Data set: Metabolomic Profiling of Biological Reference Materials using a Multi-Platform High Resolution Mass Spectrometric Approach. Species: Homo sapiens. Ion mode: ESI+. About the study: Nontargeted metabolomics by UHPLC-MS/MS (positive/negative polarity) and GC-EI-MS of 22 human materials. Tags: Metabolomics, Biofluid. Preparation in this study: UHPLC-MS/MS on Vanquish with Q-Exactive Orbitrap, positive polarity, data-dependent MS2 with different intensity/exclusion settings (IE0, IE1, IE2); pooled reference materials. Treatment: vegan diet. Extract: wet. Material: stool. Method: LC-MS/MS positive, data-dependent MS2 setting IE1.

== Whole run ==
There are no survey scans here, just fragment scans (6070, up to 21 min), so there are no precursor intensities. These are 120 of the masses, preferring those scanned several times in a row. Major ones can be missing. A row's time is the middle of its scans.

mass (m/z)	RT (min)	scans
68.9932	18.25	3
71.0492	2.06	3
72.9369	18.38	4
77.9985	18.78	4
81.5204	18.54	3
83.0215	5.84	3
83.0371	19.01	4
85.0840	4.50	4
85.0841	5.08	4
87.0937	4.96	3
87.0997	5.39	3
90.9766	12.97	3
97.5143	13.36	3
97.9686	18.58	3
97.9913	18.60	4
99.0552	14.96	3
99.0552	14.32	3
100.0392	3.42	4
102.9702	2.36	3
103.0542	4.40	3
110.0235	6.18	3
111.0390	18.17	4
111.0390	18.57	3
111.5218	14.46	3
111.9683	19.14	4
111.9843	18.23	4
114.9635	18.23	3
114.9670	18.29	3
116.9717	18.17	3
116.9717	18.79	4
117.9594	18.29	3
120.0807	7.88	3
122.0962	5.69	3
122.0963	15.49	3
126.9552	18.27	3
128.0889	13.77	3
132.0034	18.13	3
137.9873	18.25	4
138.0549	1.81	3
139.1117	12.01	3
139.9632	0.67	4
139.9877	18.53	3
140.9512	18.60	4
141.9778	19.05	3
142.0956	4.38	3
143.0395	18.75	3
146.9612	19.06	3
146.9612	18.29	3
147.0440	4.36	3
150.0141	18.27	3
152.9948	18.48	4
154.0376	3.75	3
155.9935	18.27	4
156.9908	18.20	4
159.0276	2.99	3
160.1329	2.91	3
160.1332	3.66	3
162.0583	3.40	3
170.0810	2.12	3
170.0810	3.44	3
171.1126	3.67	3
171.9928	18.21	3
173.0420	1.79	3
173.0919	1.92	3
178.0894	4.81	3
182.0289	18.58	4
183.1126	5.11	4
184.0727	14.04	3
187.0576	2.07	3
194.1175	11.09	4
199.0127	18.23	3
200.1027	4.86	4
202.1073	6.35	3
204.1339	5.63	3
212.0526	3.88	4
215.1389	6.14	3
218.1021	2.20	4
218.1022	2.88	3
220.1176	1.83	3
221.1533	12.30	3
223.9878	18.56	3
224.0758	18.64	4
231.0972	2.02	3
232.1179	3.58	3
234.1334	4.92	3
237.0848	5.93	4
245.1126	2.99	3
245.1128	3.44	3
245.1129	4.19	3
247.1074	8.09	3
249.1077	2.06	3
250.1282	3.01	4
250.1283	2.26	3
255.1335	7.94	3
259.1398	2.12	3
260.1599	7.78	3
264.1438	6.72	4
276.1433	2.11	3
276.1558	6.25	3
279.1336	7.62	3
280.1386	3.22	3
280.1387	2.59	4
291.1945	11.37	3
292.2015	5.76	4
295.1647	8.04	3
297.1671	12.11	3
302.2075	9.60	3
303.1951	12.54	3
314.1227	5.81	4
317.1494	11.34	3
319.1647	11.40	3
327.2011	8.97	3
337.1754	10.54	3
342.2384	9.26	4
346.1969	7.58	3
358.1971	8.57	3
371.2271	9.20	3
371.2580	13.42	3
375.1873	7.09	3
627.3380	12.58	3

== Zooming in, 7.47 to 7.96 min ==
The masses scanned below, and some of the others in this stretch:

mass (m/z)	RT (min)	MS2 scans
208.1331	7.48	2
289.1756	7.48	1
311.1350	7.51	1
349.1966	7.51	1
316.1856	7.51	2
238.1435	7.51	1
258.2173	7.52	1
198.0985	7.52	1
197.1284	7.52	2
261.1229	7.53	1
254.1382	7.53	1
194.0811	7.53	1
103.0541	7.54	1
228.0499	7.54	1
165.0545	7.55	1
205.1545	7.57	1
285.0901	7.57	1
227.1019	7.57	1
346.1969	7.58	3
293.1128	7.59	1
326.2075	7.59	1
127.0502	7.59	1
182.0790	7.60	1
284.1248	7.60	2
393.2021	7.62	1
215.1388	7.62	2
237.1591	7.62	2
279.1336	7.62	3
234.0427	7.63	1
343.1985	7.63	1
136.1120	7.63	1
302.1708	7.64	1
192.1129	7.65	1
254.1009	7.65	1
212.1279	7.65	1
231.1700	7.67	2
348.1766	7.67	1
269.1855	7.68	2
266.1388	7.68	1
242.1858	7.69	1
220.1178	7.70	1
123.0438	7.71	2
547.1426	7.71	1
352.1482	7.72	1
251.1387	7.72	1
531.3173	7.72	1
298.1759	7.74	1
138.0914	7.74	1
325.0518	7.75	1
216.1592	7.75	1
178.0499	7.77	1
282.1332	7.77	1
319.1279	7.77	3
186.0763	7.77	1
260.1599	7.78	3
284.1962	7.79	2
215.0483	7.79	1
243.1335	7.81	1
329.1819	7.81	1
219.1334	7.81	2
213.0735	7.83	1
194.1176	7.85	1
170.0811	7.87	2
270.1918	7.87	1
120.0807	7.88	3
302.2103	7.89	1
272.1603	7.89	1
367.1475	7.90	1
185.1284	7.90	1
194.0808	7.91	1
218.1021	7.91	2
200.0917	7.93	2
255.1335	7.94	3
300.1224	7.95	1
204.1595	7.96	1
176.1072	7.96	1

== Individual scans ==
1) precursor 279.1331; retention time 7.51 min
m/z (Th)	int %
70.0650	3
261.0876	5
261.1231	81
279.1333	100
Level 4: C14H18N2O4 | [M+H]+.
Peaks:
  261.1231 = C14H17N2O3+
  279.1333 = C14H19N2O4+ (precursor)

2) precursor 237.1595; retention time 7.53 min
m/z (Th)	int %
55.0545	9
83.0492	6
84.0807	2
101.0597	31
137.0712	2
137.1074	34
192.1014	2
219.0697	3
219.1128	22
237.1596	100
Ion formula C13H21N2O2+; adduct and structure open. Estimated probability 0.98.
Peaks:
  55.0545 = C4H7+
  83.0492 = C5H7O+
  84.0807 = C5H10N+
  101.0597 = C5H9O2+
  137.0712 = C7H9N2O+
  137.1074 = C8H13N2+
  192.1014 = C11H14NO2+
  237.1596 = C13H21N2O2+ (precursor)

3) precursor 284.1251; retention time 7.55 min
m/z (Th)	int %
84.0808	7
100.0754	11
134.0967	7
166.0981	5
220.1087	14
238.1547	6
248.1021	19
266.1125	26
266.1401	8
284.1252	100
Ion formula probably C12H18N3O5+. This scan alone may not settle the call. Estimated probability 0.77.
Peaks:
  84.0808 = C5H10N+
  100.0754 = C5H10NO+
  134.0967 = C9H12N+
  166.0981 = C8H12N3O+
  220.1087 = C11H14N3O2+
  248.1021 = C12H14N3O3+
  266.1125 = C12H16N3O4+
  284.1252 = C12H18N3O5+ (precursor)

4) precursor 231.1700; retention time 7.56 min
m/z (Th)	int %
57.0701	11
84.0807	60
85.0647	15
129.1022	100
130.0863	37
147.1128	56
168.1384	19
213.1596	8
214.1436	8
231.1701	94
Ion C11H23N2O3+, likely [M+H]+ of C11H22N2O3; structure open. Estimated probability 0.98. Class: Carboxylic acids and derivatives.
Chance of each structure for C11H22N2O3 [M+H]+:
  6-amino-2-(3-methylbutanoylamino)hexanoic acid, CC(C)CC(=O)NC(CCCCN)C(=O)O 12%
  Lys-C5:0, CCCCC(=O)NC(CCCCN)C(=O)O (in silico) 12%
  2-amino-6-(pentanoylamino)hexanoic acid, CCCCC(=O)NCCCCC(N)C(=O)O (in silico) 3%
  not listed 73%
Peaks:
  57.0701 = C4H9+
  84.0807 = C5H10N+
  85.0647 = C5H9O+
  129.1022 = C6H13N2O+
  130.0863 = C6H12NO2+
  147.1128 = C6H15N2O2+
  168.1384 = C10H18NO+
  213.1596 = C11H21N2O2+
  214.1436 = C11H20NO3+
  231.1701 = C11H23N2O3+ (precursor)

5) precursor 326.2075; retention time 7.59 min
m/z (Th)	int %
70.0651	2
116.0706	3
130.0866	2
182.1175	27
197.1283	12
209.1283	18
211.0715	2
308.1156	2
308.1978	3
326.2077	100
Ion formula probably C16H28N3O4+. The call may need more than this one scan. Estimated probability 0.54.
Peaks:
  70.0651 = C4H8N+
  116.0706 = C5H10NO2+
  130.0866 = C6H12NO2+
  182.1175 = C10H16NO2+
  197.1283 = C10H17N2O2+
  209.1283 = C11H17N2O2+
  211.0715 = C9H11N2O4+
  308.1978 = C16H26N3O3+
  326.2077 = C16H28N3O4+ (precursor)

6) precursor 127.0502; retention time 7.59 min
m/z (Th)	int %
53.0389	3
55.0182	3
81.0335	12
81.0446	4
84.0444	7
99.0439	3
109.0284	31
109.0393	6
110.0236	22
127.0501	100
[M+H]+ of C5H6N2O2, probably Thymine, Cc1cnc(O)nc1O.

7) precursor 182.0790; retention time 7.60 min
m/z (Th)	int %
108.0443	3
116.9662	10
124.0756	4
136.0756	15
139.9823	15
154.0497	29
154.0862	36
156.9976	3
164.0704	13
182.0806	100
Ion C9H12NO3+, likely [M+H]+ of C9H11NO3; structure open. Estimated probability 0.85.
Peaks:
  108.0443 = C6H6NO+
  124.0756 = C7H10NO+
  136.0756 = C8H10NO+
  154.0497 = C7H8NO3+
  154.0862 = C8H12NO2+
  164.0704 = C9H10NO2+
  182.0806 = C9H12NO3+ (precursor)

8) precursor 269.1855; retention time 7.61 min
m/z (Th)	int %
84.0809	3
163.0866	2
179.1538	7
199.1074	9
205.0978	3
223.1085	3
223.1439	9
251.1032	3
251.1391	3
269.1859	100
Mass differences fit C2H6O to 223.1439. Fragments with one fitting formula: 84.0809 C5H10N+. Ranked ion formulas (unconfirmed): C14H25N2O3+, score 0.34. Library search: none.

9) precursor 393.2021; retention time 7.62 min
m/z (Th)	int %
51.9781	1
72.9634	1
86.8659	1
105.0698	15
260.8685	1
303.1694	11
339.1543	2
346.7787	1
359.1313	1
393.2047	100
Fragments with one fitting formula: 105.0698 C8H9+. Ranked ion formulas (unconfirmed): C20H29N2O6+, score 0.08. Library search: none.

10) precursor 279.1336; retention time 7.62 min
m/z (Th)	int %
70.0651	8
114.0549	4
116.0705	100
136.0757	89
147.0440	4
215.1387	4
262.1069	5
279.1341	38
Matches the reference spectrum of tyrosyl-proline. Formula C14H18N2O4, ion [M+H]+, structure NC(Cc1ccc(O)cc1)C(=O)N1CCCC1C(=O)O. (Organic acids and derivatives > Carboxylic acids and derivatives).
Peaks:
  70.0651 = C4H8N+ pyrrolinium (proline/pyrrolidine immonium)
  114.0549 = C5H8NO2+
  116.0705 = C5H10NO2+
  136.0757 = C8H10NO+ tyrosine immonium
  147.0440 = C9H7O2+
  262.1069 = C14H16NO4+
  279.1341 = C14H19N2O4+ (precursor)

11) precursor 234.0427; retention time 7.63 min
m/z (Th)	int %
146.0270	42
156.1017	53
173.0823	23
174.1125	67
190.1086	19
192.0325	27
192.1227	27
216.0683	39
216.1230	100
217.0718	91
Ion formula probably C8H12NO5S+. This scan alone may not settle the call.

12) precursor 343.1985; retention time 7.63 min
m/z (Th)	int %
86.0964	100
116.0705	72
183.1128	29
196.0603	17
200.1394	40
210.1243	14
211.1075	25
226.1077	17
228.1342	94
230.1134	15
Ranked ion formulas (unconfirmed): C15H27N4O5+, score 0.59. The first would be C15H26N4O5 as [M+H]+. Assuming C15H27N4O5+: assigned ions: 230.1134 C9H16N3O4+, 228.1342 C10H18N3O3+, 226.1077 C11H16NO4+, 211.1075 C10H15N2O3+, 210.1243 C10H16N3O2+, 200.1394 C9H18N3O2+, 196.0603 C9H10NO4+, 183.1128 C9H15N2O2+, 116.0705 C5H10NO2+, 86.0964 C5H12N+. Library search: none.

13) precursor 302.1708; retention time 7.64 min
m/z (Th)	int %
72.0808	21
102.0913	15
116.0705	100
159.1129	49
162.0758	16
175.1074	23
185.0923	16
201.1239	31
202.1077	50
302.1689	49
Ion C13H24N3O5+, likely [M+H]+ of C13H23N3O5; structure open. Estimated probability 0.84. Class: Carboxylic acids and derivatives.
Chance of each structure for C13H23N3O5 [M+H]+:
  Ser-Val-Pro, CC(C)C(NC(=O)C(N)CO)C(=O)N1CCCC1C(=O)O 14%
  Val-Ser-Pro, CC(C)C(N)C(=O)NC(CO)C(=O)N1CCCC1C(=O)O 13%
  CCC(N)C(=O)NC(C(=O)N1CCCC1C(=O)O)C(C)O (in silico) 3%
  not listed 70%
Peaks:
  72.0808 = C4H10N+
  102.0913 = C5H12NO+
  116.0705 = C5H10NO2+
  159.1129 = C7H15N2O2+
  162.0758 = C6H12NO4+
  175.1074 = C7H15N2O3+
  185.0923 = C8H13N2O3+
  201.1239 = C9H17N2O3+
  202.1077 = C9H16NO4+
  302.1689 = C13H24N3O5+ (precursor)

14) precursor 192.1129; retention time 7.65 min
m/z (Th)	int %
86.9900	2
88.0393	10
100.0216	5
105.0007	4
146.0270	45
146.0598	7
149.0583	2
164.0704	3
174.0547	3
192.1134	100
Ion formula probably C10H14N3O+. This ion alone may not settle the call.

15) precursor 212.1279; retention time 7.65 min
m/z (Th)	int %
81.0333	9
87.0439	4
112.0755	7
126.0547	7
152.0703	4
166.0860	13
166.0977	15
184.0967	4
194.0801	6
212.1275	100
Ion formula probably C11H18NO3+. Estimated probability 0.81.
Peaks:
  81.0333 = C5H5O+
  87.0439 = C4H7O2+
  112.0755 = C6H10NO+
  126.0547 = C6H8NO2+
  152.0703 = C8H10NO2+
  166.0860 = C9H12NO2+
  184.0967 = C9H14NO3+
  212.1275 = C11H18NO3+ (precursor)

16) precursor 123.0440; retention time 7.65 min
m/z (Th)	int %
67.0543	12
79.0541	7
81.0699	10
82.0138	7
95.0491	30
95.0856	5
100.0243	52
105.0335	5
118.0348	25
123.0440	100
Ion C7H7O2+, likely [M+H]+ of C7H6O2; structure open.

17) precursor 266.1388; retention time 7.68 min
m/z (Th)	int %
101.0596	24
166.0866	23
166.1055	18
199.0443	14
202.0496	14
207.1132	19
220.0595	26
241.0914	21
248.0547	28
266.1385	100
Ion formula probably C14H20NO4+. This scan alone may not settle the call.

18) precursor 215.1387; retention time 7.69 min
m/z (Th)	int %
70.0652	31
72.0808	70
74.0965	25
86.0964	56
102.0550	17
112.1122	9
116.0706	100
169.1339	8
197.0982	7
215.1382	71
Ion formula C10H19N2O3+; adduct and structure open. Estimated probability 1.00. Class: Carboxylic acids and derivatives.
Peaks:
  70.0652 = C4H8N+
  72.0808 = C4H10N+
  74.0965 = C4H12N+
  86.0964 = C5H12N+
  102.0550 = C4H8NO2+
  112.1122 = C7H14N+
  116.0706 = C5H10NO2+
  169.1339 = C9H17N2O+
  215.1382 = C10H19N2O3+ (precursor)

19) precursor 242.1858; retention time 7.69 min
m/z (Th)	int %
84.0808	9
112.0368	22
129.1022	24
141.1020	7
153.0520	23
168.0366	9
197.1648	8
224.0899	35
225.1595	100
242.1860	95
Ion formula C12H24N3O2+; adduct and structure open. This scan alone may not settle the call. Estimated probability 0.93.
Chance of each structure for C12H23N3O2 [M+H]+:
  3-(4-aminobutyl)-6-(2-methylpropyl)piperazine-2,5-dione, CC(C)CC1NC(=O)C(CCCCN)NC1=O 33%
  3-(4-aminobutyl)-6-[(2S)-butan-2-yl]piperazine-2,5-dione, CCC(C)C1NC(=O)C(CCCCN)NC1=O (in silico) 8%
  not listed 59%
Peaks:
  84.0808 = C5H10N+
  129.1022 = C6H13N2O+
  141.1020 = C7H13N2O+
  197.1648 = C11H21N2O+
  225.1595 = C12H21N2O2+
  242.1860 = C12H24N3O2+ (precursor)

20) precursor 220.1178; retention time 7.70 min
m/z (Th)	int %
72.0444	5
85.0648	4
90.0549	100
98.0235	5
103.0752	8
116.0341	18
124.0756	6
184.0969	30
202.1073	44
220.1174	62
C9H17NO5, seen as [M+H]+. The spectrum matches pantothenic acid, CC(C)(CO)C(O)C(=O)NCCC(=O)O (MSI level 2). Class: Organic oxygen compounds / Organooxygen compounds.
Peaks:
  72.0444 = C3H6NO+
  85.0648 = C5H9O+
  90.0549 = C3H8NO2+
  98.0235 = C4H4NO2+
  103.0752 = C5H11O2+
  116.0341 = C4H6NO3+
  124.0756 = C7H10NO+
  184.0969 = C9H14NO3+
  202.1073 = C9H16NO4+
  220.1174 = C9H18NO5+ (precursor)

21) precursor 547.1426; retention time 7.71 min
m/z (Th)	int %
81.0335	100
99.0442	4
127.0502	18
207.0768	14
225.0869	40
Tentatively Cc1cn(C2CC(O)C(COP(=O)(O)OC3CC(n4cc(C)c(=O)[nH]c4=O)OC3CO)O2)c(=O)[nH]c1=O (C20H27N4O12P, [M+H]+). Estimated probability 0.54.
Peaks:
  81.0335 = C5H5O+
  127.0502 = C5H7N2O2+
  207.0768 = C10H11N2O3+
  225.0869 = C10H13N2O4+

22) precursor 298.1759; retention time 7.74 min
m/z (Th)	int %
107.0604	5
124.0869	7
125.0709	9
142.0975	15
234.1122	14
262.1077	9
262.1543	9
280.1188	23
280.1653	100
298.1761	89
Ion formula probably C14H24N3O4+. Estimated probability 0.51.
Peaks:
  107.0604 = C6H7N2+
  124.0869 = C6H10N3+
  125.0709 = C6H9N2O+
  142.0975 = C6H12N3O+
  234.1122 = C13H16NO3+
  262.1543 = C14H20N3O2+
  280.1653 = C14H22N3O3+
  298.1761 = C14H24N3O4+ (precursor)

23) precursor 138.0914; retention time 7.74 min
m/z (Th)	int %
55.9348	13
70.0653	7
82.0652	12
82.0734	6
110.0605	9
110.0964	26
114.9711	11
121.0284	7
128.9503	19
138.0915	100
Ion formula C8H12NO+; adduct and structure open. Estimated probability 0.98.
Peaks:
  70.0653 = C4H8N+
  82.0652 = C5H8N+
  110.0605 = C6H8NO+
  110.0964 = C7H12N+
  138.0915 = C8H12NO+ (precursor)

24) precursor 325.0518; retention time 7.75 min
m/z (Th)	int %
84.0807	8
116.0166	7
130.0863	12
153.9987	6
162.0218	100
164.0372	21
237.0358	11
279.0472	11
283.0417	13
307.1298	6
[M+H]+ of C10H16N2O6S2. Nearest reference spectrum N,N'-Diacetyl-L-cystine, CC(=O)NC(CSSCC(NC(C)=O)C(=O)O)C(=O)O; the fit is partial, so an isomer is as likely. Class: Organic acids and derivatives / Carboxylic acids and derivatives.
Peaks:
  116.0166 = C4H6NOS+
  153.9987 = C3H8NO2S2+
  162.0218 = C5H8NO3S+
  164.0372 = C5H10NO3S+
  237.0358 = C7H13N2O3S2+
  279.0472 = C9H15N2O4S2+
  283.0417 = C8H15N2O5S2+

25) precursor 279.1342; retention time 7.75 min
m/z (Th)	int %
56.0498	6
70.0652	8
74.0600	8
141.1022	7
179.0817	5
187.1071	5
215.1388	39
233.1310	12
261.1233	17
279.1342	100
Ion formula probably C14H19N2O4+. This scan alone may not settle the call. Estimated probability 0.82.
Peaks:
  56.0498 = C3H6N+
  70.0652 = C4H8N+
  74.0600 = C3H8NO+
  141.1022 = C7H13N2O+
  179.0817 = C9H11N2O2+
  187.1071 = C8H15N2O3+
  261.1233 = C14H17N2O3+
  279.1342 = C14H19N2O4+ (precursor)

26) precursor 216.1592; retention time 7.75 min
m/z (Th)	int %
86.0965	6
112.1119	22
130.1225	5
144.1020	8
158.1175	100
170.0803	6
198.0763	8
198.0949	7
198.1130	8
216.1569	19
Ion C11H22NO3+, likely [M+H]+ of C11H21NO3; structure open. Estimated probability 0.91. Class: Carboxylic acids and derivatives.
Chance of each structure for C11H21NO3 [M+H]+:
  CCC(C)C(NC(C)CC(C)=O)C(=O)O 35%
  CC(=O)CC(C)NC(CC(C)C)C(=O)O 3%
  not listed 62%
Peaks:
  86.0965 = C5H12N+
  112.1119 = C7H14N+
  130.1225 = C7H16NO+
  144.1020 = C7H14NO2+
  158.1175 = C8H16NO2+
  216.1569 = C11H22NO3+ (precursor)

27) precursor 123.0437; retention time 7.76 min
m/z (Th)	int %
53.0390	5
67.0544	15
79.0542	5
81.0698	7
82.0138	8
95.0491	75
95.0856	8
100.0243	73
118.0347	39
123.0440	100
Ion C7H7O2+, likely [M+H]+ of C7H6O2; structure open.

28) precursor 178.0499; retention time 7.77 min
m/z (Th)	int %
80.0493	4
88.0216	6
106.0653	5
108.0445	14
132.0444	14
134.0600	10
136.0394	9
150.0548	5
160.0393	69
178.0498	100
Ion formula C9H8NO3+; adduct and structure open. Estimated probability 1.00.
Peaks:
  80.0493 = C5H6N+
  106.0653 = C7H8N+
  108.0445 = C6H6NO+
  132.0444 = C8H6NO+
  134.0600 = C8H8NO+
  136.0394 = C7H6NO2+
  150.0548 = C8H8NO2+
  160.0393 = C9H6NO2+
  178.0498 = C9H8NO3+ (precursor)

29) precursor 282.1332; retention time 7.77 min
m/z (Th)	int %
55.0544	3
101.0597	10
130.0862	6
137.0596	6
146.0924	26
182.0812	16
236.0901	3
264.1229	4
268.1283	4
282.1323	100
Ion formula probably C14H20NO5+. The call may need more than this one scan. Estimated probability 0.54.
Chance of each structure for C14H19NO5 [M+H]+:
  CC(=O)CC(C)NC(Cc1ccc(O)c(O)c1)C(=O)O 12%
  not listed 88%
Peaks:
  55.0544 = C4H7+
  101.0597 = C5H9O2+
  130.0862 = C6H12NO2+
  137.0596 = C8H9O2+
  182.0812 = C9H12NO3+
  264.1229 = C14H18NO4+
  282.1323 = C14H20NO5+ (precursor)

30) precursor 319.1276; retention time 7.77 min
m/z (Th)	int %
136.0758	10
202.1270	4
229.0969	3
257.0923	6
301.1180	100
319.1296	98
Ion formula probably C16H19N2O5+. Estimated probability 0.81.
Chance of each structure for C16H18N2O5 [M+H]+:
  OCc1cc2c([nH]c3ccccc32)c(C(O)C(O)C(O)CO)n1 9%
  1-(1H-perimidin-2-yl)pentane-1,2,3,4,5-pentol, OCC(O)C(O)C(O)C(O)C1=Nc2cccc3cccc(c23)N1 5%
  not listed 86%
Peaks:
  136.0758 = C8H10NO+
  257.0923 = C14H13N2O3+
  301.1180 = C16H17N2O4+
  319.1296 = C16H19N2O5+ (precursor)

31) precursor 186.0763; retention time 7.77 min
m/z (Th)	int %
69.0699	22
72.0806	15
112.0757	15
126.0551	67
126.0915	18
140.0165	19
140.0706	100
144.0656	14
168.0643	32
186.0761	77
Ion formula C8H12NO4+; adduct and structure open. Estimated probability 0.99.
Peaks:
  69.0699 = C5H9+
  72.0806 = C4H10N+
  112.0757 = C6H10NO+
  126.0551 = C6H8NO2+
  140.0706 = C7H10NO2+
  144.0656 = C6H10NO3+
  186.0761 = C8H12NO4+ (precursor)

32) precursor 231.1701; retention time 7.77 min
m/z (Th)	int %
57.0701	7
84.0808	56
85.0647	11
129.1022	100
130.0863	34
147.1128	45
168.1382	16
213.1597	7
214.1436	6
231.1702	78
Ion C11H23N2O3+, likely [M+H]+ of C11H22N2O3; structure open. Estimated probability 0.99. Class: Carboxylic acids and derivatives.
Chance of each structure for C11H22N2O3 [M+H]+:
  6-amino-2-(3-methylbutanoylamino)hexanoic acid, CC(C)CC(=O)NC(CCCCN)C(=O)O 12%
  Lys-C5:0, CCCCC(=O)NC(CCCCN)C(=O)O (in silico) 12%
  2-amino-6-(pentanoylamino)hexanoic acid, CCCCC(=O)NCCCCC(N)C(=O)O (in silico) 3%
  not listed 73%
Peaks:
  57.0701 = C4H9+
  84.0808 = C5H10N+
  85.0647 = C5H9O+
  129.1022 = C6H13N2O+
  130.0863 = C6H12NO2+
  147.1128 = C6H15N2O2+
  168.1382 = C10H18NO+
  213.1597 = C11H21N2O2+
  214.1436 = C11H20NO3+
  231.1702 = C11H23N2O3+ (precursor)

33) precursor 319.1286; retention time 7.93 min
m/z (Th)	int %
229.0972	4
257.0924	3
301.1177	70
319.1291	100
Ion formula probably C16H19N2O5+. Estimated probability 0.81.
Chance of each structure for C16H18N2O5 [M+H]+:
  OCc1cc2c([nH]c3ccccc32)c(C(O)C(O)C(O)CO)n1 9%
  1-(1H-perimidin-2-yl)pentane-1,2,3,4,5-pentol, OCC(O)C(O)C(O)C(O)C1=Nc2cccc3cccc(c23)N1 5%
  not listed 86%
Peaks:
  229.0972 = C13H13N2O2+
  257.0924 = C14H13N2O3+
  301.1177 = C16H17N2O4+
  319.1291 = C16H19N2O5+ (precursor)

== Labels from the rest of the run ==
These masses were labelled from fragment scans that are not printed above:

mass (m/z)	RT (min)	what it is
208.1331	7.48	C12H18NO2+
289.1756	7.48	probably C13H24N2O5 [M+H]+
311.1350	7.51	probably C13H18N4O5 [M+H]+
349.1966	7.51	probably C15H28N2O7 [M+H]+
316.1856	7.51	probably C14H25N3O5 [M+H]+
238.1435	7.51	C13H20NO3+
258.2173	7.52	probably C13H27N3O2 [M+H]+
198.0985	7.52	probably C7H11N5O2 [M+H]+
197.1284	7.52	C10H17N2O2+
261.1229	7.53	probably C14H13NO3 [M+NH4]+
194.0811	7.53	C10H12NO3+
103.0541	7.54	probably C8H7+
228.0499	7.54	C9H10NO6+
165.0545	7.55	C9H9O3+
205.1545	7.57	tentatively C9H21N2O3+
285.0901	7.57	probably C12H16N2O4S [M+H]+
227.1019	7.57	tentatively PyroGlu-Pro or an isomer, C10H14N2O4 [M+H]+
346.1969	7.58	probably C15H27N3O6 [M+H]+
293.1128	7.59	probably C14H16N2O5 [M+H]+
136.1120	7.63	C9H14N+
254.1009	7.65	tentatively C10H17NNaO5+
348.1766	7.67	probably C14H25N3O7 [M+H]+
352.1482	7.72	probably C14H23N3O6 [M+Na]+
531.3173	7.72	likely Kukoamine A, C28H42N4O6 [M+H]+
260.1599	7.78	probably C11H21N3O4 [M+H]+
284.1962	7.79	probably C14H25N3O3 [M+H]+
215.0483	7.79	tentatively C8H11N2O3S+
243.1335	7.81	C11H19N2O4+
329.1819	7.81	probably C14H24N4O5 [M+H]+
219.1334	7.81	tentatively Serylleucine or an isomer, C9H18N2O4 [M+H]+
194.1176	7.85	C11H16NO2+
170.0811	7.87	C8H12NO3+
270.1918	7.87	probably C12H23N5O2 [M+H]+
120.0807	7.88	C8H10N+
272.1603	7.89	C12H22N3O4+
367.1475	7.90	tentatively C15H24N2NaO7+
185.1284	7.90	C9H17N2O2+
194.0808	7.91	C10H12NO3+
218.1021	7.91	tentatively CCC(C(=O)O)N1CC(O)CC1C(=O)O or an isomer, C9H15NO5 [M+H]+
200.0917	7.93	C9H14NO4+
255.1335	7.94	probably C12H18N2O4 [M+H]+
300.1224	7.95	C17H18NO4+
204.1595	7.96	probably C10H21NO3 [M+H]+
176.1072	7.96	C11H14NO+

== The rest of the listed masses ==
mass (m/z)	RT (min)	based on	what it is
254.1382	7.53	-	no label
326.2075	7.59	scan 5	tentatively C16H28N3O4+
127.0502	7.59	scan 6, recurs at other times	likely Thymine, C5H6N2O2 [M+H]+ (perhaps background, or a peak's tail)
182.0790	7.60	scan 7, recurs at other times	probably C9H11NO3 [M+H]+ (perhaps background, or a peak's tail)
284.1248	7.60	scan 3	tentatively C12H18N3O5+
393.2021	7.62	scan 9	no label
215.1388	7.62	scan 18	C10H19N2O3+
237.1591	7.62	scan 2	C13H21N2O2+
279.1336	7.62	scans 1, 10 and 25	putatively tyrosyl-proline, C14H18N2O4 [M+H]+
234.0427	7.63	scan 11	tentatively C8H12NO5S+
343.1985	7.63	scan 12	no label
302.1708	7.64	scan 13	probably C13H23N3O5 [M+H]+
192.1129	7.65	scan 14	tentatively C10H14N3O+
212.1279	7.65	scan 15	tentatively C11H18NO3+
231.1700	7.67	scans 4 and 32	probably C11H22N2O3 [M+H]+
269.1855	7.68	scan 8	no label
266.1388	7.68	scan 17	tentatively C14H20NO4+
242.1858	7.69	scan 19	probably C12H24N3O2+
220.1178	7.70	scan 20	putatively pantothenic acid, C9H17NO5 [M+H]+
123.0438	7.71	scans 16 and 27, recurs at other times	probably C7H6O2 [M+H]+ (perhaps background, or a peak's tail)
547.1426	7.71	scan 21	tentatively Cc1cn(C2CC(O)C(COP(=O)(O)OC3CC(n4cc(C)c(=O)[nH]c4=O)OC3CO)O2)c(=O)[nH]c1=O, C20H27N4O12P [M+H]+
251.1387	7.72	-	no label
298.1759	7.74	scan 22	tentatively C14H24N3O4+
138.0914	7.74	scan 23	C8H12NO+
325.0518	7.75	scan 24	tentatively N,N'-Diacetyl-L-cystine or an isomer, C10H16N2O6S2 [M+H]+
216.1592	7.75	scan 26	probably C11H21NO3 [M+H]+
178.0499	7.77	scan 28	C9H8NO3+
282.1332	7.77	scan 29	tentatively C14H20NO5+
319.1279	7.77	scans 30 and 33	tentatively C16H19N2O5+
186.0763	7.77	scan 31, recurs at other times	C8H12NO4+ (perhaps background, or a peak's tail)
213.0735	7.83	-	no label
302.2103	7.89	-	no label